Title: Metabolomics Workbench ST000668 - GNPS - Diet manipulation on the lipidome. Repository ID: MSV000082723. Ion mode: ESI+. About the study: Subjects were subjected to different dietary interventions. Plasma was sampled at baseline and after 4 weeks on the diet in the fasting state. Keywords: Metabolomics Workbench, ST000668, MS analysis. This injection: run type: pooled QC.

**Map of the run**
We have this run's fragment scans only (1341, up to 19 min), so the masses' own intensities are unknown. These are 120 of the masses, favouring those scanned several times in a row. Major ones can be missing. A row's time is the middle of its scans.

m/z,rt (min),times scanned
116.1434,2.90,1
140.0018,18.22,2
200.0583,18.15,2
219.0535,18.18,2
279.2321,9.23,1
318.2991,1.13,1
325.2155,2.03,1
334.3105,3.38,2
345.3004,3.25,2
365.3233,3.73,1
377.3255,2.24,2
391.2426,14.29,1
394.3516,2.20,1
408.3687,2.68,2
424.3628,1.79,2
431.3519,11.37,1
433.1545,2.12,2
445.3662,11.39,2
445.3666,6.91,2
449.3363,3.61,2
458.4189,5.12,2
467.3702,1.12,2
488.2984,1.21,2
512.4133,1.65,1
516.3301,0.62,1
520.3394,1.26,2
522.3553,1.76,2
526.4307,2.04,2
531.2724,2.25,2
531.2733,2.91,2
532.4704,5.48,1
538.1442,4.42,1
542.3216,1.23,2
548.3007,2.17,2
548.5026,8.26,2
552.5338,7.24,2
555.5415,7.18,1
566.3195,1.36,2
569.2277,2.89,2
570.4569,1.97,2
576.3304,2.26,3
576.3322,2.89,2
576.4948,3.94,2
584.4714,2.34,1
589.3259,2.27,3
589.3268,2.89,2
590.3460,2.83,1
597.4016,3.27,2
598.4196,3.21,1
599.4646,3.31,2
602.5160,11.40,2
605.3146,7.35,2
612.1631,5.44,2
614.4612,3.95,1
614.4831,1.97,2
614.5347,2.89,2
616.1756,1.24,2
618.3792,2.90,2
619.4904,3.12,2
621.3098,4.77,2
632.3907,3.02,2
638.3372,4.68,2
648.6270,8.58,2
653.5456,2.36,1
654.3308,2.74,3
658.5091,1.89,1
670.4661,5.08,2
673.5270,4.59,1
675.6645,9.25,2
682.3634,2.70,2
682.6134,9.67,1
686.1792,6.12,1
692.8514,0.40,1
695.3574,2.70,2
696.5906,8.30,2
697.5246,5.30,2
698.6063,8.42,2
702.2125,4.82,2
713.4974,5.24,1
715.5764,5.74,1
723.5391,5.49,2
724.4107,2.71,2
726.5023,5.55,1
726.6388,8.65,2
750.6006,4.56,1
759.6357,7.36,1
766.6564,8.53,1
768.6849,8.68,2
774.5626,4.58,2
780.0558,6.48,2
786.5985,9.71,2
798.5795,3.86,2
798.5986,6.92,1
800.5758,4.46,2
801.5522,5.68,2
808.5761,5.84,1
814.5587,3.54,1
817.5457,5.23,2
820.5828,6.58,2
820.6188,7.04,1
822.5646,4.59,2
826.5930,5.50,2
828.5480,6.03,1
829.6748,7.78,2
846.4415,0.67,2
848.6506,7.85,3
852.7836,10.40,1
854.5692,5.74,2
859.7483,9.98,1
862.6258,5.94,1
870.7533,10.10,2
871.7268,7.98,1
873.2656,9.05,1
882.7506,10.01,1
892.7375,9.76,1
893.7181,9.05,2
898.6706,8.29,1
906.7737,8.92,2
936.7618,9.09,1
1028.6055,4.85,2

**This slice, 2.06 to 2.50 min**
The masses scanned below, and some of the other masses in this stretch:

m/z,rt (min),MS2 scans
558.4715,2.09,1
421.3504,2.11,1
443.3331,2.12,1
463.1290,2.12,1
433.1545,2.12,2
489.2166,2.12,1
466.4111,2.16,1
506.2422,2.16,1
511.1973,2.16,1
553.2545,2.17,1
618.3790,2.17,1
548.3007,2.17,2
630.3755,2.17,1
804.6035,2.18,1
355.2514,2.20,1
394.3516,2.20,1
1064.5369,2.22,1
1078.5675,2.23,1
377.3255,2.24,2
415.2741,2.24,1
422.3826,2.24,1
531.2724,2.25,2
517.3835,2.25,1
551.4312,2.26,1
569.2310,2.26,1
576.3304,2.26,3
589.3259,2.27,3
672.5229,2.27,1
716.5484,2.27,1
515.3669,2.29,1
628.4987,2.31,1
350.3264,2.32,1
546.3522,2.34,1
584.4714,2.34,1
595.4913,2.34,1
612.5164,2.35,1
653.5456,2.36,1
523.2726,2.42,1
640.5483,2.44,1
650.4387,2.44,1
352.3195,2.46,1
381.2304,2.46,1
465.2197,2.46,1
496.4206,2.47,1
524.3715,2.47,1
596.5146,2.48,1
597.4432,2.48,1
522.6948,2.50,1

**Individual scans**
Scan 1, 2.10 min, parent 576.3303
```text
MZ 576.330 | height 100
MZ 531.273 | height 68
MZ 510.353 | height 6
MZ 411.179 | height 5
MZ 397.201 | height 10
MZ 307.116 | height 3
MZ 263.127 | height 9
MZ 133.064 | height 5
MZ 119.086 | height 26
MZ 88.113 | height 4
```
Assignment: Neutral losses: C2H7N to 531.273. Small ions: 119.086 C9H11+, 88.113 C5H14N+. Formula candidates: C35H46NO6+, score 0.42.

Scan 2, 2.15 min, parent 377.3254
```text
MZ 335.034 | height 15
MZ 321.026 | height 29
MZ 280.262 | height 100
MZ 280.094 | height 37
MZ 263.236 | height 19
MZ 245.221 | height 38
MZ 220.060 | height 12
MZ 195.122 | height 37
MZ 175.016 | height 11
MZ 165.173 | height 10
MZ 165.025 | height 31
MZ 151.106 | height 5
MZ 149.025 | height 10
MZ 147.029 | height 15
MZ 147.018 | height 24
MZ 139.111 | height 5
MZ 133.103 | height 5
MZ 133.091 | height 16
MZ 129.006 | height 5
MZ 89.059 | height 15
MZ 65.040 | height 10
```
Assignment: Composition C21H45O5+; not identified further. A better scan would help confirm this.

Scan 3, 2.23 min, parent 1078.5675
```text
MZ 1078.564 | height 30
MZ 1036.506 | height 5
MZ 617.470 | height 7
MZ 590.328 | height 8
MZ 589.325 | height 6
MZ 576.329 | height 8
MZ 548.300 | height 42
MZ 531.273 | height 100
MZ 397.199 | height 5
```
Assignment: Tentative composition C66H80NO12+. This ion alone may not settle the call. Much of the strong signal is not assigned to this ion.

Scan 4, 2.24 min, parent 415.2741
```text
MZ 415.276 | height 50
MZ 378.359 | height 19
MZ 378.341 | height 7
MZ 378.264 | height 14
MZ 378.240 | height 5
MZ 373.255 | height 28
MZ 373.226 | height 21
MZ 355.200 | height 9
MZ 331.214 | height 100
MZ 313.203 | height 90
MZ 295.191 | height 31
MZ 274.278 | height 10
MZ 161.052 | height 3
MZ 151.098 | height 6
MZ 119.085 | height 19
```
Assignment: Neutral losses: C3H6 to 373.226. Small ions: 119.085 C9H11+.

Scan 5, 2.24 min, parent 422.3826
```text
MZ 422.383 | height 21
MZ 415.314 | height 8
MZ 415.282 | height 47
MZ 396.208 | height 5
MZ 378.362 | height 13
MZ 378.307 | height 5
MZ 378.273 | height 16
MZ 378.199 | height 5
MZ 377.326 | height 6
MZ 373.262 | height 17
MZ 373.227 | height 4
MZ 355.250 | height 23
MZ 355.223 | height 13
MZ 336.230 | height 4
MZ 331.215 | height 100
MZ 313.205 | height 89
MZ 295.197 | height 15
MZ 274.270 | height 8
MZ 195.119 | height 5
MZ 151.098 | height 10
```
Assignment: Tentative composition C23H52NO5+. A better scan would help confirm this. Much of the strong signal is not assigned to this ion.

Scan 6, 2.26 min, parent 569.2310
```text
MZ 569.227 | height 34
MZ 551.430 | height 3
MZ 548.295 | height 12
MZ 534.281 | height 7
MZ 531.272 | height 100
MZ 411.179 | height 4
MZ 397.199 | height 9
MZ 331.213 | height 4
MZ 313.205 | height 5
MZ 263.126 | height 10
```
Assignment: Tentative composition C33H38KO6+. This ion alone may not settle the call. Much of the strong signal is not assigned to this ion.

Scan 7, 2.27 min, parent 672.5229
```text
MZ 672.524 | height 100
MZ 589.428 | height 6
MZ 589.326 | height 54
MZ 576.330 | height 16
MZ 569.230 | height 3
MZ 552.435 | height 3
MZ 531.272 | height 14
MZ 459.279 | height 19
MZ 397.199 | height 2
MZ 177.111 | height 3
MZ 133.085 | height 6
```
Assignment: Tentative composition C34H74NO11+.

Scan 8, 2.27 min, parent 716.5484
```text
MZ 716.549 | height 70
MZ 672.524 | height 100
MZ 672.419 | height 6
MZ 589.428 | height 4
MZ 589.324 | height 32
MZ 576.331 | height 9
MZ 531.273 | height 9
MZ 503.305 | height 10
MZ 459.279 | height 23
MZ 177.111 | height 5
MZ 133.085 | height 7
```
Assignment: Tentative composition C36H78NO12+.

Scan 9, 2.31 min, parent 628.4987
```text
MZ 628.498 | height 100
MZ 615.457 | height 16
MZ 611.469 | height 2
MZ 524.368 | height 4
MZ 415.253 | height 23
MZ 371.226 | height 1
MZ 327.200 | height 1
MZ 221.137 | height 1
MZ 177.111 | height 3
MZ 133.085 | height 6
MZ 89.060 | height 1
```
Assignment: Likely formula C32H66O10 ([M+NH4]+, ion C32H70NO10+).
Peak assignments:
  628.498 = C32H70NO10+ precursor
  611.469 = C32H67O10+ (loss of NH3)
  415.253 = C18H39O10+
  371.226 = C16H35O9+
  221.137 = C10H21O5+
  177.111 = C8H17O4+
  133.085 = C6H13O3+
  89.060 = C4H9O2+
Possible structures for C32H66O10 [M+NH4]+ (probability):
  CCCCCCCCCCCCCCOCCOCCOCCOCCOCCOCCOCCOCCOCCO 40%
  CCCCCCCCCCCCC(C)OCCOCCOCCOCCOCCOCCOCCOCCOCCO (in silico) 3%
  none of these 57%

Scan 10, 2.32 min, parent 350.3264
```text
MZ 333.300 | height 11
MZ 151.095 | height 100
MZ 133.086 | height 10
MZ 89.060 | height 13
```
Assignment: Tentative composition C19H44NO4+. This spectrum alone may not be enough to confirm it. Much of the strong signal is not assigned to this ion.

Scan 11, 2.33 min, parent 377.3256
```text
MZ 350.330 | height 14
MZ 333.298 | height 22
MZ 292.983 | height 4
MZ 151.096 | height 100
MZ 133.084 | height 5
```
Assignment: Tentative composition C21H45O5+. Class: Organooxygen compounds.
Peak assignments:
  333.298 = C19H41O4+ (loss of C2H4O)
  151.096 = C6H15O4+
Possible structures for C21H44O5 [M+H]+ (probability):
  2-[2-[2-(2-tridecoxyethoxy)ethoxy]ethoxy]ethanol, CCCCCCCCCCCCCOCCOCCOCCOCCO 42%
  none of these 58%

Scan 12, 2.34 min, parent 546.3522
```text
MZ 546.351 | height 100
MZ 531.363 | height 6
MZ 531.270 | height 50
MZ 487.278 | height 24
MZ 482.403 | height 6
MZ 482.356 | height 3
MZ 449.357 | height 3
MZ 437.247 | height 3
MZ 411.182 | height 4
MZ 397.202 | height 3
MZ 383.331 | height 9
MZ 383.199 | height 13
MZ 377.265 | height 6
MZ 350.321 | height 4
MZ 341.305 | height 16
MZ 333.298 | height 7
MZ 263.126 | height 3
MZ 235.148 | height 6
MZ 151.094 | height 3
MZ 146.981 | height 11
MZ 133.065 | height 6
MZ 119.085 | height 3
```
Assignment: Tentative composition C26H54NNaO7P+. Class: Glycerophospholipids.
Peak assignments:
  546.351 = C26H54NNaO7P+ precursor
  487.278 = C23H45NaO7P+ (loss of C3H9N)
  449.357 = C26H50NaO4+ (loss of H4NO3P)
  341.305 = C21H41O3+
  333.298 = C19H41O4+
  235.148 = C18H19+
  146.981 = C2H5NaO4P+
  133.065 = C9H9O+
  119.085 = C9H11+

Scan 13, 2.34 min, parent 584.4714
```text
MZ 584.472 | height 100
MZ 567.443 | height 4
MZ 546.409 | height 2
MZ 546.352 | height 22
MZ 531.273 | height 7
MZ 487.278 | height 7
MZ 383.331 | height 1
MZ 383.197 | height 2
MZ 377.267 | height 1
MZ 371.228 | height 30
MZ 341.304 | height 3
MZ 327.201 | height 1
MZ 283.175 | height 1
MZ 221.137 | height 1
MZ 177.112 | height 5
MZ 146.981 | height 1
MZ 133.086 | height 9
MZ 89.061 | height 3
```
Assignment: [M+NH4]+ of C30H62O9; a weak lead is CCCCCCCCCCCCCCOCCOCCOCCOCCOCCOCCOCCOCCO or something close to it.
Peak assignments:
  584.472 = C30H66NO9+ precursor
  567.443 = C30H63O9+ (loss of NH3)
  371.228 = C16H35O9+
  327.201 = C14H31O8+
  283.175 = C12H27O7+
  177.112 = C8H17O4+
  133.086 = C6H13O3+
Possible structures for C30H62O9 [M+NH4]+ (probability):
  CCCCCCCCCCCCCCOCCOCCOCCOCCOCCOCCOCCOCCO 42%
  CCCCCCCCCCCCC(C)OCCOCCOCCOCCOCCOCCOCCOCCO (in silico) 5%
  none of these 53%

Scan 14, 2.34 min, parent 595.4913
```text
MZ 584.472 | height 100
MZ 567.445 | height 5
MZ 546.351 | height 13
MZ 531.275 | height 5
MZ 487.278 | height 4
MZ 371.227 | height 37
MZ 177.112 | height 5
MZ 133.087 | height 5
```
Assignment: Tentative composition C36H67O6+. This ion alone may not settle the call. Much of the strong signal is not assigned to this ion.

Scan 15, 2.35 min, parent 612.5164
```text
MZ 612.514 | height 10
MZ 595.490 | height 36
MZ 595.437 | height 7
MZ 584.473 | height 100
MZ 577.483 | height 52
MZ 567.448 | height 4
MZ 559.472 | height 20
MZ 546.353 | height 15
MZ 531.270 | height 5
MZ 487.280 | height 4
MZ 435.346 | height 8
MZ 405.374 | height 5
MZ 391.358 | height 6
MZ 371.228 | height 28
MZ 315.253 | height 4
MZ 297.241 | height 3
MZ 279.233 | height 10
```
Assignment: Likely formula C36H66O6 ([M+NH4]+, ion C36H70NO6+).

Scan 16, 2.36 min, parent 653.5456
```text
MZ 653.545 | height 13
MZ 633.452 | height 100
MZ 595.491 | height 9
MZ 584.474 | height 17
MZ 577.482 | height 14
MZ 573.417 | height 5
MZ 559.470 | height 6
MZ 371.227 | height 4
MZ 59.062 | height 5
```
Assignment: Tentative composition C38H73N2O6+. This ion alone may not settle the call. Much of the strong signal is not assigned to this ion.

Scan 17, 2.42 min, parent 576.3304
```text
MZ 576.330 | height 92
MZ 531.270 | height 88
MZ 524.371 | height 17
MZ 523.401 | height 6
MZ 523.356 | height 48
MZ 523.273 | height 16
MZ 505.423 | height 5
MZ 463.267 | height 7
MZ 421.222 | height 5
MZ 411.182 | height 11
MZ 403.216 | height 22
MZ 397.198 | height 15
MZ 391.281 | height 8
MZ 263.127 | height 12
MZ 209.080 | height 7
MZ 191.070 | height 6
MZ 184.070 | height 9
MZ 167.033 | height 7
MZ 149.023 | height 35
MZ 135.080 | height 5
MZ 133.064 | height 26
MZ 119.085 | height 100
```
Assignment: Neutral losses: C2H7N to 531.270. Small ions: 119.085 C9H11+.

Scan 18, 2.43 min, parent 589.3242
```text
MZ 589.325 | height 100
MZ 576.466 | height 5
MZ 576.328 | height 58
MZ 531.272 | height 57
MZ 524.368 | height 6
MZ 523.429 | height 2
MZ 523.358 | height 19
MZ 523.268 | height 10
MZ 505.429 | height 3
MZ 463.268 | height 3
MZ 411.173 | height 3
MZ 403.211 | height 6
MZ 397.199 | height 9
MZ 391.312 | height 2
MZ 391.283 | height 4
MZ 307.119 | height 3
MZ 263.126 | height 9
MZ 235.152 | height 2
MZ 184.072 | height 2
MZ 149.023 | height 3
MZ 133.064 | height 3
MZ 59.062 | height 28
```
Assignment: Tentative composition C35H45N2O6+. This ion alone may not settle the call.

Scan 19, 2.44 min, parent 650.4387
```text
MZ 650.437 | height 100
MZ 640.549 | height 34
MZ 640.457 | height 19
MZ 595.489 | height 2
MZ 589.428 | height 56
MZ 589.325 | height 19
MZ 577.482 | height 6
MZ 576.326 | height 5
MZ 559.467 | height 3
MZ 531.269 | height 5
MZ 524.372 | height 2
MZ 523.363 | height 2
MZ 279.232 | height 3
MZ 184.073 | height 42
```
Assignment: Tentative composition C33H65NO9P+.

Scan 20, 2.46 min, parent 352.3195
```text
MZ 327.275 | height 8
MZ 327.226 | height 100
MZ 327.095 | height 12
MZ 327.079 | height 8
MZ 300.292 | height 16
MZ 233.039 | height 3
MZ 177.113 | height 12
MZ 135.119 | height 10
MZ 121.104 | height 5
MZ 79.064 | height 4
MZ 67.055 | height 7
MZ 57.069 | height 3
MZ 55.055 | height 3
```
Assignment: Tentative composition C22H42NO2+. A better scan would help confirm this. Much of the strong signal is not assigned to this ion.

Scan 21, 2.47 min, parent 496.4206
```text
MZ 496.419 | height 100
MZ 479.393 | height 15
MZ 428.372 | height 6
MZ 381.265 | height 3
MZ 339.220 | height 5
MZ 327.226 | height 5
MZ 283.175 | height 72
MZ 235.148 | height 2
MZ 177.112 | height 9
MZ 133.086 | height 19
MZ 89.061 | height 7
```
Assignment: Likely formula C26H54O7 ([M+NH4]+, ion C26H58NO7+). Class: Organooxygen compounds.
Peak assignments:
  496.419 = C26H58NO7+ precursor
  479.393 = C26H55O7+ (loss of NH3)
  428.372 = C25H50NO4+
  283.175 = C12H27O7+

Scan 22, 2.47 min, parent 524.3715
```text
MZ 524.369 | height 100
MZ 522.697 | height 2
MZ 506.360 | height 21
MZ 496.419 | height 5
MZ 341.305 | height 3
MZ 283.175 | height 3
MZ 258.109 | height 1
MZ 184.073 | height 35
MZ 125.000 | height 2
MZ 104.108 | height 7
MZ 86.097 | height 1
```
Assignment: LPC 18:0, C26H54NO7P, [M+H]+; lysophosphatidylcholine by its class-specific fragments.
Peak assignments:
  524.369 = C26H55NO7P+ precursor
  506.360 = C26H53NO6P+ (loss of H2O)
  341.305 = C21H41O3+
  184.073 = C5H15NO4P+
  125.000 = C2H6O4P+
  104.108 = C5H14NO+

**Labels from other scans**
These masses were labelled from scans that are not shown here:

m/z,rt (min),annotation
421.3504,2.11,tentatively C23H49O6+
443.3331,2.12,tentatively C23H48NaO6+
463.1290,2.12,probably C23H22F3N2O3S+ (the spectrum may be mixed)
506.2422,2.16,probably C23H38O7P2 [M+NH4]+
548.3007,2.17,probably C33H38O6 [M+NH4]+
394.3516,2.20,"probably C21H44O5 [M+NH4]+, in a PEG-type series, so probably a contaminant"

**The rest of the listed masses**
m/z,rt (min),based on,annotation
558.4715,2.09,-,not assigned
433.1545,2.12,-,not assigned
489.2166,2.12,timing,probably [M+H]+ of the molecule that gives 506.2422 (C23H38O7P2)
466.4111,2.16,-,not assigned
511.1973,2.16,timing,probably [M+Na]+ of the molecule that gives 506.2422 (C23H38O7P2)
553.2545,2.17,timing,probably [M+Na]+ of the molecule that gives 548.3007 (C33H38O6)
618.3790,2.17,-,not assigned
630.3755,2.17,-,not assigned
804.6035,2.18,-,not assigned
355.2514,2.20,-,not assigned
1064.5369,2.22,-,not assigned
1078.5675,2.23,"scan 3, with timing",probably [2M+NH4]+ of the molecule that gives 548.3007 (C33H38O6)
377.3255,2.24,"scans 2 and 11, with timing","probably [M+H]+ of the molecule that gives 394.3516 (C21H44O5), in a PEG-type series, so probably a contaminant"
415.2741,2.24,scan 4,not assigned
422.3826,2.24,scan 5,tentatively C23H52NO5+ (the spectrum may be mixed)
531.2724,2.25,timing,probably [M+H]+ of the molecule that gives 548.3007 (C33H38O6)
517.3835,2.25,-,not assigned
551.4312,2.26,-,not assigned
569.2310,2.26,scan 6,tentatively C33H38KO6+ (the spectrum may be mixed)
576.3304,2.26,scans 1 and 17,not assigned
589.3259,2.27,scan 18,tentatively C35H45N2O6+
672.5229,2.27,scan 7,"tentatively C34H74NO11+, in a PEG-type series, so probably a contaminant"
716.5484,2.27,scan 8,"tentatively C36H78NO12+, in a PEG-type series, so probably a contaminant"
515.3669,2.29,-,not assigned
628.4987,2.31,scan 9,"probably C32H66O10 [M+NH4]+, in a PEG-type series, so probably a contaminant"
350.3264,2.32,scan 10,"tentatively C19H44NO4+ (the spectrum may be mixed), in a PEG-type series, so probably a contaminant"
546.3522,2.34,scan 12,tentatively C26H54NNaO7P+
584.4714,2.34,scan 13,"tentatively CCCCCCCCCCCCCCOCCOCCOCCOCCOCCOCCOCCOCCO or an isomer, C30H62O9 [M+NH4]+, usually a lab contaminant"
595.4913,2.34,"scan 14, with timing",probably [M+H]+ of the molecule that gives 612.5164 (C36H66O6)
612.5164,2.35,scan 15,probably C36H66O6 [M+NH4]+
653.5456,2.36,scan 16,tentatively C38H73N2O6+ (the spectrum may be mixed)
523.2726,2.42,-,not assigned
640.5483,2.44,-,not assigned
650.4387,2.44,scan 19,tentatively C33H65NO9P+
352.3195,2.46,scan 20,tentatively C22H42NO2+ (the spectrum may be mixed)
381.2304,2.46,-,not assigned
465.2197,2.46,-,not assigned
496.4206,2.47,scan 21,"probably C26H54O7 [M+NH4]+, in a PEG-type series, so probably a contaminant"
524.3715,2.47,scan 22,"LPC 18:0, C26H54NO7P [M+H]+"
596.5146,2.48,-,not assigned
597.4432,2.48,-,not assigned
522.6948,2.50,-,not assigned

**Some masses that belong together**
- At 2.16 min, 3 masses probably come from one molecule, C23H38O7P2: 506.2422 [M+NH4]+, 489.2166 [M+H]+ and 511.1973 [M+Na]+.
- At 2.17 min, 4 masses probably come from one molecule, C33H38O6: 548.3007 [M+NH4]+, 531.2724 [M+H]+, 553.2545 [M+Na]+ and 1078.5675 [2M+NH4]+.
- At 2.20 min, 2 masses probably come from one molecule, C21H44O5, in a PEG-type series, so probably a contaminant: 394.3516 [M+NH4]+ and 377.3255 [M+H]+.
- At 2.35 min, 2 masses probably come from one molecule, C36H66O6: 612.5164 [M+NH4]+ and 595.4913 [M+H]+.